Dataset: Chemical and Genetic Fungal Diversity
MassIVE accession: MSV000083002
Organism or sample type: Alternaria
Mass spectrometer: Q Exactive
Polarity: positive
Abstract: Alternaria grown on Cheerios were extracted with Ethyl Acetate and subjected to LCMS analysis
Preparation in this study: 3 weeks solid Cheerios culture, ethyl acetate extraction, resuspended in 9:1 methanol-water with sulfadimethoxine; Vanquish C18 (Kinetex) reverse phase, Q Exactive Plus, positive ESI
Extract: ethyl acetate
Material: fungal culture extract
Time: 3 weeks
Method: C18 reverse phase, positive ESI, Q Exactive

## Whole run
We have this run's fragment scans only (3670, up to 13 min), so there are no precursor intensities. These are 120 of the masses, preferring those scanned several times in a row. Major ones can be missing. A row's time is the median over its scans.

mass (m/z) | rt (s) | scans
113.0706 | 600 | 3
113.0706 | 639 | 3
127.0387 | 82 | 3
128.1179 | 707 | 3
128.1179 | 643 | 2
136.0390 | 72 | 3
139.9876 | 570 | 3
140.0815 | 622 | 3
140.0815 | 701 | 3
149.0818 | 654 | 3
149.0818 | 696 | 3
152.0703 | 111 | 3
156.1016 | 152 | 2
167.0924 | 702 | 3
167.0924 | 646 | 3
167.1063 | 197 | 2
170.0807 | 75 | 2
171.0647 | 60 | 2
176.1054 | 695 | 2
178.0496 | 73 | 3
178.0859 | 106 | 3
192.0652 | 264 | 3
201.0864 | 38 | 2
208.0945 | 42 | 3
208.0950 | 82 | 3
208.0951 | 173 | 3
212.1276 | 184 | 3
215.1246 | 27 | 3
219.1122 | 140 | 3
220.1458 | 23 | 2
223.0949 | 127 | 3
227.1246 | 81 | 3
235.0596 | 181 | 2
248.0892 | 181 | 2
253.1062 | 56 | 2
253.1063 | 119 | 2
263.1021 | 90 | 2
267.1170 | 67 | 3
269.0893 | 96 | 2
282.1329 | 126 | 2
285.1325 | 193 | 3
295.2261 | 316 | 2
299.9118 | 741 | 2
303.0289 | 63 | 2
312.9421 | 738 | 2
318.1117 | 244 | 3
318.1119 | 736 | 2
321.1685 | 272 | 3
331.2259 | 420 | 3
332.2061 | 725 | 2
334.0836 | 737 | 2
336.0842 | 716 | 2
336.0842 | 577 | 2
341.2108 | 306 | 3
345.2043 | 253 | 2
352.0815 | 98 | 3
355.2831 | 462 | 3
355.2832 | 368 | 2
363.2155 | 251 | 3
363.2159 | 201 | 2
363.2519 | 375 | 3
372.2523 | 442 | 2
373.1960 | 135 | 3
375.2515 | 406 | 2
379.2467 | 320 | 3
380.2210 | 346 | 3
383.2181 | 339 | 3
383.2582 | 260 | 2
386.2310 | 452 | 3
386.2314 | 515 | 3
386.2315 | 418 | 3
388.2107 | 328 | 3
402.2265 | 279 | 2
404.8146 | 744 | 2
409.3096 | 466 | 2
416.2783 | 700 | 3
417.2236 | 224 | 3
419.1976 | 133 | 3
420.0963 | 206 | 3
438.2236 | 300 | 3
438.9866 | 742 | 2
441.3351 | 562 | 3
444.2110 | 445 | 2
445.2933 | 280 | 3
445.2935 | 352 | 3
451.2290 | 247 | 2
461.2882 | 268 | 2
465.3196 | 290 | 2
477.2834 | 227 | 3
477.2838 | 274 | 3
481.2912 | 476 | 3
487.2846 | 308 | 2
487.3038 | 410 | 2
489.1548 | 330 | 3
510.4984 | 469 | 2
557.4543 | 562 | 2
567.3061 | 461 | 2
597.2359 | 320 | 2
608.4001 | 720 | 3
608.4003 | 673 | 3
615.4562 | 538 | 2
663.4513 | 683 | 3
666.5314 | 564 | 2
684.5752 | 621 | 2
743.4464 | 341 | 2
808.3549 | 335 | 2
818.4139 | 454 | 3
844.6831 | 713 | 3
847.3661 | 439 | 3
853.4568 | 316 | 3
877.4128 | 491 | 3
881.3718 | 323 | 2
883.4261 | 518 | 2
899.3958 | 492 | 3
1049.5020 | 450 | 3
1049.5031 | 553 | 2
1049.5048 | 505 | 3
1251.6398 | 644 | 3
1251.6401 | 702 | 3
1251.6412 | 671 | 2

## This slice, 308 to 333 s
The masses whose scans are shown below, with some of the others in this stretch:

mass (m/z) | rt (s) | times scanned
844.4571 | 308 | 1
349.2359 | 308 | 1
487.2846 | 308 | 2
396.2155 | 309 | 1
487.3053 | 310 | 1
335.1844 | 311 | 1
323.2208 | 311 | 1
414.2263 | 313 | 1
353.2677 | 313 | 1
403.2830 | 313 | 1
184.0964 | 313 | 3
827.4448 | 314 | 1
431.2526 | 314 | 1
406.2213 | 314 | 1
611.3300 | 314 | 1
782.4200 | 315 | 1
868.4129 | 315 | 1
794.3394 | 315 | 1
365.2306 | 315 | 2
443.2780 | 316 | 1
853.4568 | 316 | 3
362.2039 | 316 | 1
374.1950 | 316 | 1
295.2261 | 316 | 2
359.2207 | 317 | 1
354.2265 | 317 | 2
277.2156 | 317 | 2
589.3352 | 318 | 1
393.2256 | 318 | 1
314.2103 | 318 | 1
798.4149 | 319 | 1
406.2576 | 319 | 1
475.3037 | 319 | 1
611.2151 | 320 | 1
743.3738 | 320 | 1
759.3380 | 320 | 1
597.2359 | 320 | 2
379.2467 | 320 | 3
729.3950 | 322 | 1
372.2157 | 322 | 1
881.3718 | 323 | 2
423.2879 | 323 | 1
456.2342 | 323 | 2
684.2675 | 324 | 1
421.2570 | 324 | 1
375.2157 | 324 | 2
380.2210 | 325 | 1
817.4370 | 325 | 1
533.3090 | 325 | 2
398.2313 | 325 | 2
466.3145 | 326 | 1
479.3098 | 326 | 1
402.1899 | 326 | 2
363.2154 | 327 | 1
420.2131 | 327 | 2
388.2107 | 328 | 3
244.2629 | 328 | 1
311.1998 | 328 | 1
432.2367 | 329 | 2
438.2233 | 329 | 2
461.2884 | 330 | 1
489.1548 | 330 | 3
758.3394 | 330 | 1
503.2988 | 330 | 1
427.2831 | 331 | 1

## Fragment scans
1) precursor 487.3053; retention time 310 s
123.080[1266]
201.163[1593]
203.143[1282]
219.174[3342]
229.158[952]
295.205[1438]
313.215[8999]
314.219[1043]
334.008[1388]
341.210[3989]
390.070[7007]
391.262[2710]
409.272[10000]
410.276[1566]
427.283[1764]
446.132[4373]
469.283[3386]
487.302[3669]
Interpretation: C29H43O6+; most likely C29H42O6 as [M+H]+. No structure assigned. (p = 0.80)

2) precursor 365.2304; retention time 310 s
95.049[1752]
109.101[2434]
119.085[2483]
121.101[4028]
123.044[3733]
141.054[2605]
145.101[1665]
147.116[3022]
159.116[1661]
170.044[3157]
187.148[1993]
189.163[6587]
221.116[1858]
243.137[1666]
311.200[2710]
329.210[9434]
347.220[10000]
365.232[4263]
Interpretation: Composition C21H33O5+; not identified further. (p = 1.00)

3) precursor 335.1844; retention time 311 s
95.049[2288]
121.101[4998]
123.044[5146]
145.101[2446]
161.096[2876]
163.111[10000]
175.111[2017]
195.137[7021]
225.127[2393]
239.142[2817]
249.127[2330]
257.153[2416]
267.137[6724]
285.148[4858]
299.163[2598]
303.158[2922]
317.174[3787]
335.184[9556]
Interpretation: Composition C19H27O5+; not identified further. (p = 1.00)

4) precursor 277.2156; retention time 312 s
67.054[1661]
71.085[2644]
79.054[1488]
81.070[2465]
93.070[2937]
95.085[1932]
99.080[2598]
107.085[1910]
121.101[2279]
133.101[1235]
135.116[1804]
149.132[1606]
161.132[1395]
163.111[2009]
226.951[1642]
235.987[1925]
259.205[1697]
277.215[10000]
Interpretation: Composition C18H29O2+; not identified further. (p = 1.00)

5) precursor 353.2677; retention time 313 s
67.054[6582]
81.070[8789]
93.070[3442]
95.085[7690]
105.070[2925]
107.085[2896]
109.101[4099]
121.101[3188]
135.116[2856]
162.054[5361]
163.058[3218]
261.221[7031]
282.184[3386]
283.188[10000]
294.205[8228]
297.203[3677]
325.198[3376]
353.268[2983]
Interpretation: Composition C21H37O4+; not identified further. (p = 0.98)

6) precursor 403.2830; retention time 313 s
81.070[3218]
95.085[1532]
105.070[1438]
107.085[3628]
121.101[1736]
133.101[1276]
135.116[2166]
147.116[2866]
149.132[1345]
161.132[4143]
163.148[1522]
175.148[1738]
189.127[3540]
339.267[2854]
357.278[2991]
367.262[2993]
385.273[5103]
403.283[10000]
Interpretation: Composition C25H39O4+; not identified further. (p = 1.00)

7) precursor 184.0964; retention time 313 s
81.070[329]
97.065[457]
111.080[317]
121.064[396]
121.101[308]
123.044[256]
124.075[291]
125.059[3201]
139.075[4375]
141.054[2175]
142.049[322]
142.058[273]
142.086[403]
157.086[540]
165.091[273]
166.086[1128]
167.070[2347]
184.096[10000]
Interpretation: C9H14NO3+; most likely C9H13NO3 as [M+H]+. No structure assigned. (p = 0.91).
Possible structures for C9H13NO3 [M+H]+ (probability):
- 3-Aipta, CC(=O)C1=C(O)C(C(C)C)NC1=O: 15%
- not listed: 85%

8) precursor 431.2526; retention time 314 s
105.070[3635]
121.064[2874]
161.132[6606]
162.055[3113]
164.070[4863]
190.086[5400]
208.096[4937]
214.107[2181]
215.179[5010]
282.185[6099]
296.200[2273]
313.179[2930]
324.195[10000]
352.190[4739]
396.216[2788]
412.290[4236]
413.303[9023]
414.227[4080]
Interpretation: Precursor loses NH3 to 414.227, H2O + NH3 to 396.216. C24H35N2O5+; most likely C24H31NO5 as [M+NH4]+. No structure assigned. (p = 0.80)

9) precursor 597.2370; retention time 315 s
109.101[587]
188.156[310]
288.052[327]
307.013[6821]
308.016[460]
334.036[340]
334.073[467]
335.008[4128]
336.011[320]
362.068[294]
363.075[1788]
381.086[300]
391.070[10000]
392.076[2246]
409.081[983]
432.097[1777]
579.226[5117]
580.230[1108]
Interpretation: Best formula C28H30F2N8O5 as [M+H]+; not identified further.

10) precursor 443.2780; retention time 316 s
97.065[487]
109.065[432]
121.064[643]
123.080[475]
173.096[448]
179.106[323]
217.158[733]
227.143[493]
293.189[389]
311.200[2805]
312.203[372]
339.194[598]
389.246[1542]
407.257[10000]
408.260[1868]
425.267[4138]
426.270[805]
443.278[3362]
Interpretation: C27H39O5+; most likely C27H38O5 as [M+H]+. No structure assigned. (p = 0.85).
Possible structures for C27H38O5 [M+H]+ (probability):
- CC1CCC2(OC1)OC1CC3C4CC=C5CC(=O)CCC5(C)C4CC(=O)C3(C)C1(O)C2C: 14%
- not listed: 86%

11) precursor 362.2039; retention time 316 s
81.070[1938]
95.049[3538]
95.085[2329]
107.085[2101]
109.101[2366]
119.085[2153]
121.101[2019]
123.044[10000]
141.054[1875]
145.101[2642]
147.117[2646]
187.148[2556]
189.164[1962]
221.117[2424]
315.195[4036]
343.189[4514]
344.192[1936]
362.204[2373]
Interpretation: Best ion formula, uncertain: C21H29O5+. The selected precursor is its M+1 isotope peak. (p = 0.87)

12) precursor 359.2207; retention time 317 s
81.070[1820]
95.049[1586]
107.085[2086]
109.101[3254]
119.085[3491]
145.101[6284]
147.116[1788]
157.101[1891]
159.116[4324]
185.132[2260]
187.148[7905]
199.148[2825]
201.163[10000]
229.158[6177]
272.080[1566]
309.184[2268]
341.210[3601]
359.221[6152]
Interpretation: Composition C22H31O4+; not identified further. (p = 1.00)

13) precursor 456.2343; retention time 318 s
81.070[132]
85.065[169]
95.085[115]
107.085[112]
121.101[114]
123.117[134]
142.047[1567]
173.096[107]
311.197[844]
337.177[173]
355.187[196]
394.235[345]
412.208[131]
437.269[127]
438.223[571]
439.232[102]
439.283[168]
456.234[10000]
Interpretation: C24H35NNaO6+; most likely C24H35NO6 as [M+Na]+. No structure assigned. (p = 0.98)

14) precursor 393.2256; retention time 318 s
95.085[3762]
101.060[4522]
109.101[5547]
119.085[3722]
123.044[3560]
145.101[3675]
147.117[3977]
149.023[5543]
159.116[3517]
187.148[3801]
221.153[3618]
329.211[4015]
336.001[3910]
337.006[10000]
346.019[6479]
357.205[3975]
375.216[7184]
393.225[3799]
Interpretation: Precursor loses H2O to 375.216, 2 H2O to 357.205, CH2O2 + H2O to 329.211. C22H33O6+; most likely C22H32O6 as [M+H]+. No structure assigned. (p = 0.85).
Possible structures for C22H32O6 [M+H]+ (probability):
- Epoxyphomalin C, C=C1C(O)C(O)C2(CC3C(C)=CCC4C(C)(C(=O)O)CCCC34C)OC2C1O: 15%
- not listed: 85%

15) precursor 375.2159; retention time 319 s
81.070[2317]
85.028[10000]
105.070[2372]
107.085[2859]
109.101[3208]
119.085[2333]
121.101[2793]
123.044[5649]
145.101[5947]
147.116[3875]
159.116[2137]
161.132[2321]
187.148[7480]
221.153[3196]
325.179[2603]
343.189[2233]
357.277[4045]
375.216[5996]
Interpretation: Composition C22H31O5+; not identified further. (p = 1.00)

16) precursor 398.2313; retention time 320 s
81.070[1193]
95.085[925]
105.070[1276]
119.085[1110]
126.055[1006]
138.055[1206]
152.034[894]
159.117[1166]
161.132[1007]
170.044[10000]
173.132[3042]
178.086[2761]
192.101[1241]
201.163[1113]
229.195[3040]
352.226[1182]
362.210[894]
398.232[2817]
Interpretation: Composition C24H32NO4+; not identified further. (p = 1.00)

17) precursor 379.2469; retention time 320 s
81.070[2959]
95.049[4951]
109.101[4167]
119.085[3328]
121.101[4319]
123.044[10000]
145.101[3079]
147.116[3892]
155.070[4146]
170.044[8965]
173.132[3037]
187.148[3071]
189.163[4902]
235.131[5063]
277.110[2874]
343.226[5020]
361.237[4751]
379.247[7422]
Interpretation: C22H35O5+; most likely C22H34O5 as [M+H]+. No structure assigned. (p = 0.95)

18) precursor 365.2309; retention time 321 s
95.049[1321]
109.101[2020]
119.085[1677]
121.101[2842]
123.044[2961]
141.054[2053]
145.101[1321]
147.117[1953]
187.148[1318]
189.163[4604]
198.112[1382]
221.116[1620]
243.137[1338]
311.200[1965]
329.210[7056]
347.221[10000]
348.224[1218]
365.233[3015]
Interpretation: Composition C21H33O5+; not identified further. (p = 1.00)

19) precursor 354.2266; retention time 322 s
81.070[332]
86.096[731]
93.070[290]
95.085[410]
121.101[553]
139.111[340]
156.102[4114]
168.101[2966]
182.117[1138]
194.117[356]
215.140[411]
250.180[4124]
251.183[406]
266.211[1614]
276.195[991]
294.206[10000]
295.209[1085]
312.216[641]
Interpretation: C19H32NO5+; most likely C19H31NO5 as [M+H]+. No structure assigned. (p = 0.94)

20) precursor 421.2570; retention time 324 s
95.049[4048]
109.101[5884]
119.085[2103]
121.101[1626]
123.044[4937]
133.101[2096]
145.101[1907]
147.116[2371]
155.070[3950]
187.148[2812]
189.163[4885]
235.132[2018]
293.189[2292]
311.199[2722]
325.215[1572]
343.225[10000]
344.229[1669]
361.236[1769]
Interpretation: Precursor loses C2H4O2 to 361.236. C24H37O6+; most likely C24H36O6 as [M+H]+. No structure assigned. (p = 0.77)

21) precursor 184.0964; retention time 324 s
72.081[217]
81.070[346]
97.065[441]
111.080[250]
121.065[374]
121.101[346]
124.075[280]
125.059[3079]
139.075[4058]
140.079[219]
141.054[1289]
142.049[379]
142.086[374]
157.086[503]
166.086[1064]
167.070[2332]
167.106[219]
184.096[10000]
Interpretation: C9H14NO3+; most likely C9H13NO3 as [M+H]+. No structure assigned. (p = 0.92).
Possible structures for C9H13NO3 [M+H]+ (probability):
- 3-Aipta, CC(=O)C1=C(O)C(C(C)C)NC1=O: 15%
- not listed: 85%

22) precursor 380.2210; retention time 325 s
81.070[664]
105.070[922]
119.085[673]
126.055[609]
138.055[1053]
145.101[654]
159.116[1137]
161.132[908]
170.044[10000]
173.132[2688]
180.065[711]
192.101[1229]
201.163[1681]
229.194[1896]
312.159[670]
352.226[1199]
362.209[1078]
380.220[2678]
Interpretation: Precursor loses CO to 352.226. Composition C24H30NO3+; not identified further. This ion alone may not settle the call.

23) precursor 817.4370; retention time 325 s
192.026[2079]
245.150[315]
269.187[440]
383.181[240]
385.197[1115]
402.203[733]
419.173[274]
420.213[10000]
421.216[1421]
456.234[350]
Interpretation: Best ion formula, uncertain: C48H62N2NaO8+. This ion alone may not settle the call. (p = 0.87)

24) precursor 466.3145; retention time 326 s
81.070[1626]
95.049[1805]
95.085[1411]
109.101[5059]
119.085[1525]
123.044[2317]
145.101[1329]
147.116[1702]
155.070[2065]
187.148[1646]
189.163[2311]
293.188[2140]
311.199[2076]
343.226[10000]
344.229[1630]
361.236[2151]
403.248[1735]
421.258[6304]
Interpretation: Precursor loses C2H7N to 421.258. Best ion formula, uncertain: C26H44NO6+. (p = 0.68)

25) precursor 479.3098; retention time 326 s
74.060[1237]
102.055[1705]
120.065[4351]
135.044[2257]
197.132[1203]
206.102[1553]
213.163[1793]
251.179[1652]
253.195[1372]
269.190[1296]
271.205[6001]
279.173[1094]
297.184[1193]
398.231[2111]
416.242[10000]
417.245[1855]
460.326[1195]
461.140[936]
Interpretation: Low-mass fragments fit 120.065 C4H10NO3+, 102.055 C4H8NO2+, 74.060 C3H8NO+. Ranked ion formulas (unconfirmed): C26H43N2O6+ 0.37.

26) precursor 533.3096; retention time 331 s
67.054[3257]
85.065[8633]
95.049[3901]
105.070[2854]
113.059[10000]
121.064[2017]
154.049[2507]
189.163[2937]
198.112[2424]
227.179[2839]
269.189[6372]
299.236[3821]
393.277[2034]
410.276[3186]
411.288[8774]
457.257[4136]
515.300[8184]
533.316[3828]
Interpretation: C30H45O8+; most likely C30H44O8 as [M+H]+. No structure assigned. (p = 0.94)

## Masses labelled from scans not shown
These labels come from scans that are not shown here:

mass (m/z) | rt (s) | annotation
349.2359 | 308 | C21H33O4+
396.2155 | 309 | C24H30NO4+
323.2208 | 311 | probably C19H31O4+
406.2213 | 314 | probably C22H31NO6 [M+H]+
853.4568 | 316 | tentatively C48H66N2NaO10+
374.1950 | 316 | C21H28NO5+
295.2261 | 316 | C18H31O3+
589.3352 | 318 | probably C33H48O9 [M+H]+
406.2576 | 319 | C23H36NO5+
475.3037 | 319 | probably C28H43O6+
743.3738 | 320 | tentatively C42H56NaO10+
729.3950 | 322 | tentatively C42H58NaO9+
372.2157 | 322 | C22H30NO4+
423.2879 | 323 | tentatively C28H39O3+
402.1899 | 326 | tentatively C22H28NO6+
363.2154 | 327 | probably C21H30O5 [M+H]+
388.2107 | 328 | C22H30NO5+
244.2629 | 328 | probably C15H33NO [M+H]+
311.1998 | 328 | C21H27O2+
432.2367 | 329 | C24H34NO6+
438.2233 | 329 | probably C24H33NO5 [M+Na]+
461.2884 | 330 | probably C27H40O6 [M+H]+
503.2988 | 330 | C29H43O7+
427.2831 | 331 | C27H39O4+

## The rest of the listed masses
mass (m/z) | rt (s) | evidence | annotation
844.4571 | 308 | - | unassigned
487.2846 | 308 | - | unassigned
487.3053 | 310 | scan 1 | probably C29H42O6 [M+H]+
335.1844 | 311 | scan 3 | C19H27O5+
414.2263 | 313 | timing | probably [M+H]+ of the molecule that gives 431.2526 (C24H31NO5)
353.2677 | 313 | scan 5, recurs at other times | C21H37O4+ (perhaps background, or a peak's tail)
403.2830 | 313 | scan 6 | C25H39O4+
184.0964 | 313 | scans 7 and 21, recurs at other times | probably C9H13NO3 [M+H]+ (perhaps background, or a peak's tail)
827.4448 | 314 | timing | probably [2M+H]+ of the molecule that gives 431.2526 (C24H31NO5)
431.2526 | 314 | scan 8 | probably C24H31NO5 [M+NH4]+
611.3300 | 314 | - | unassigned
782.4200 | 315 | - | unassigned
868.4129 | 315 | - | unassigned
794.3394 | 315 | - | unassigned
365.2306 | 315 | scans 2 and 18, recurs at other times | C21H33O5+ (perhaps background, or a peak's tail)
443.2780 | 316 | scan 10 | probably C27H38O5 [M+H]+
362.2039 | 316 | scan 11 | perhaps an isotope peak of C21H29O5+
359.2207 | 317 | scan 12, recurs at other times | C22H31O4+ (perhaps background, or a peak's tail)
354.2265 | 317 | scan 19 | probably C19H31NO5 [M+H]+
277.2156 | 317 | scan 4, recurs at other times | C18H29O2+ (perhaps background, or a peak's tail)
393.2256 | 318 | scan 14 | probably C22H32O6 [M+H]+
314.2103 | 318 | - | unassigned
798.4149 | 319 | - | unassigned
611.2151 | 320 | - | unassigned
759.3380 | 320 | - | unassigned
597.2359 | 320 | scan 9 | probably C28H30F2N8O5 [M+H]+
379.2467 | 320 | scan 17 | probably C22H34O5 [M+H]+
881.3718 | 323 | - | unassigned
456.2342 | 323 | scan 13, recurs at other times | probably C24H35NO6 [M+Na]+ (perhaps background, or a peak's tail)
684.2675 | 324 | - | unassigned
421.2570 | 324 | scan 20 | probably C24H36O6 [M+H]+
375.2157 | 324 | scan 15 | C22H31O5+
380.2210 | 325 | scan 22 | probably C24H30NO3+
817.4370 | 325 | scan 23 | tentatively C48H62N2NaO8+
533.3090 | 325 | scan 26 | probably C30H44O8 [M+H]+
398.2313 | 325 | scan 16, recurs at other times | C24H32NO4+ (perhaps background, or a peak's tail)
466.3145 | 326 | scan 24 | tentatively C26H44NO6+
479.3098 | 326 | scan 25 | unassigned
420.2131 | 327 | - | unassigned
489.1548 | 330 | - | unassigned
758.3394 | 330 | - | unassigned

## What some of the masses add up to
- At 314 s, 3 masses probably come from one molecule, C24H31NO5: 431.2526 [M+NH4]+, 414.2263 [M+H]+ and 827.4448 [2M+H]+.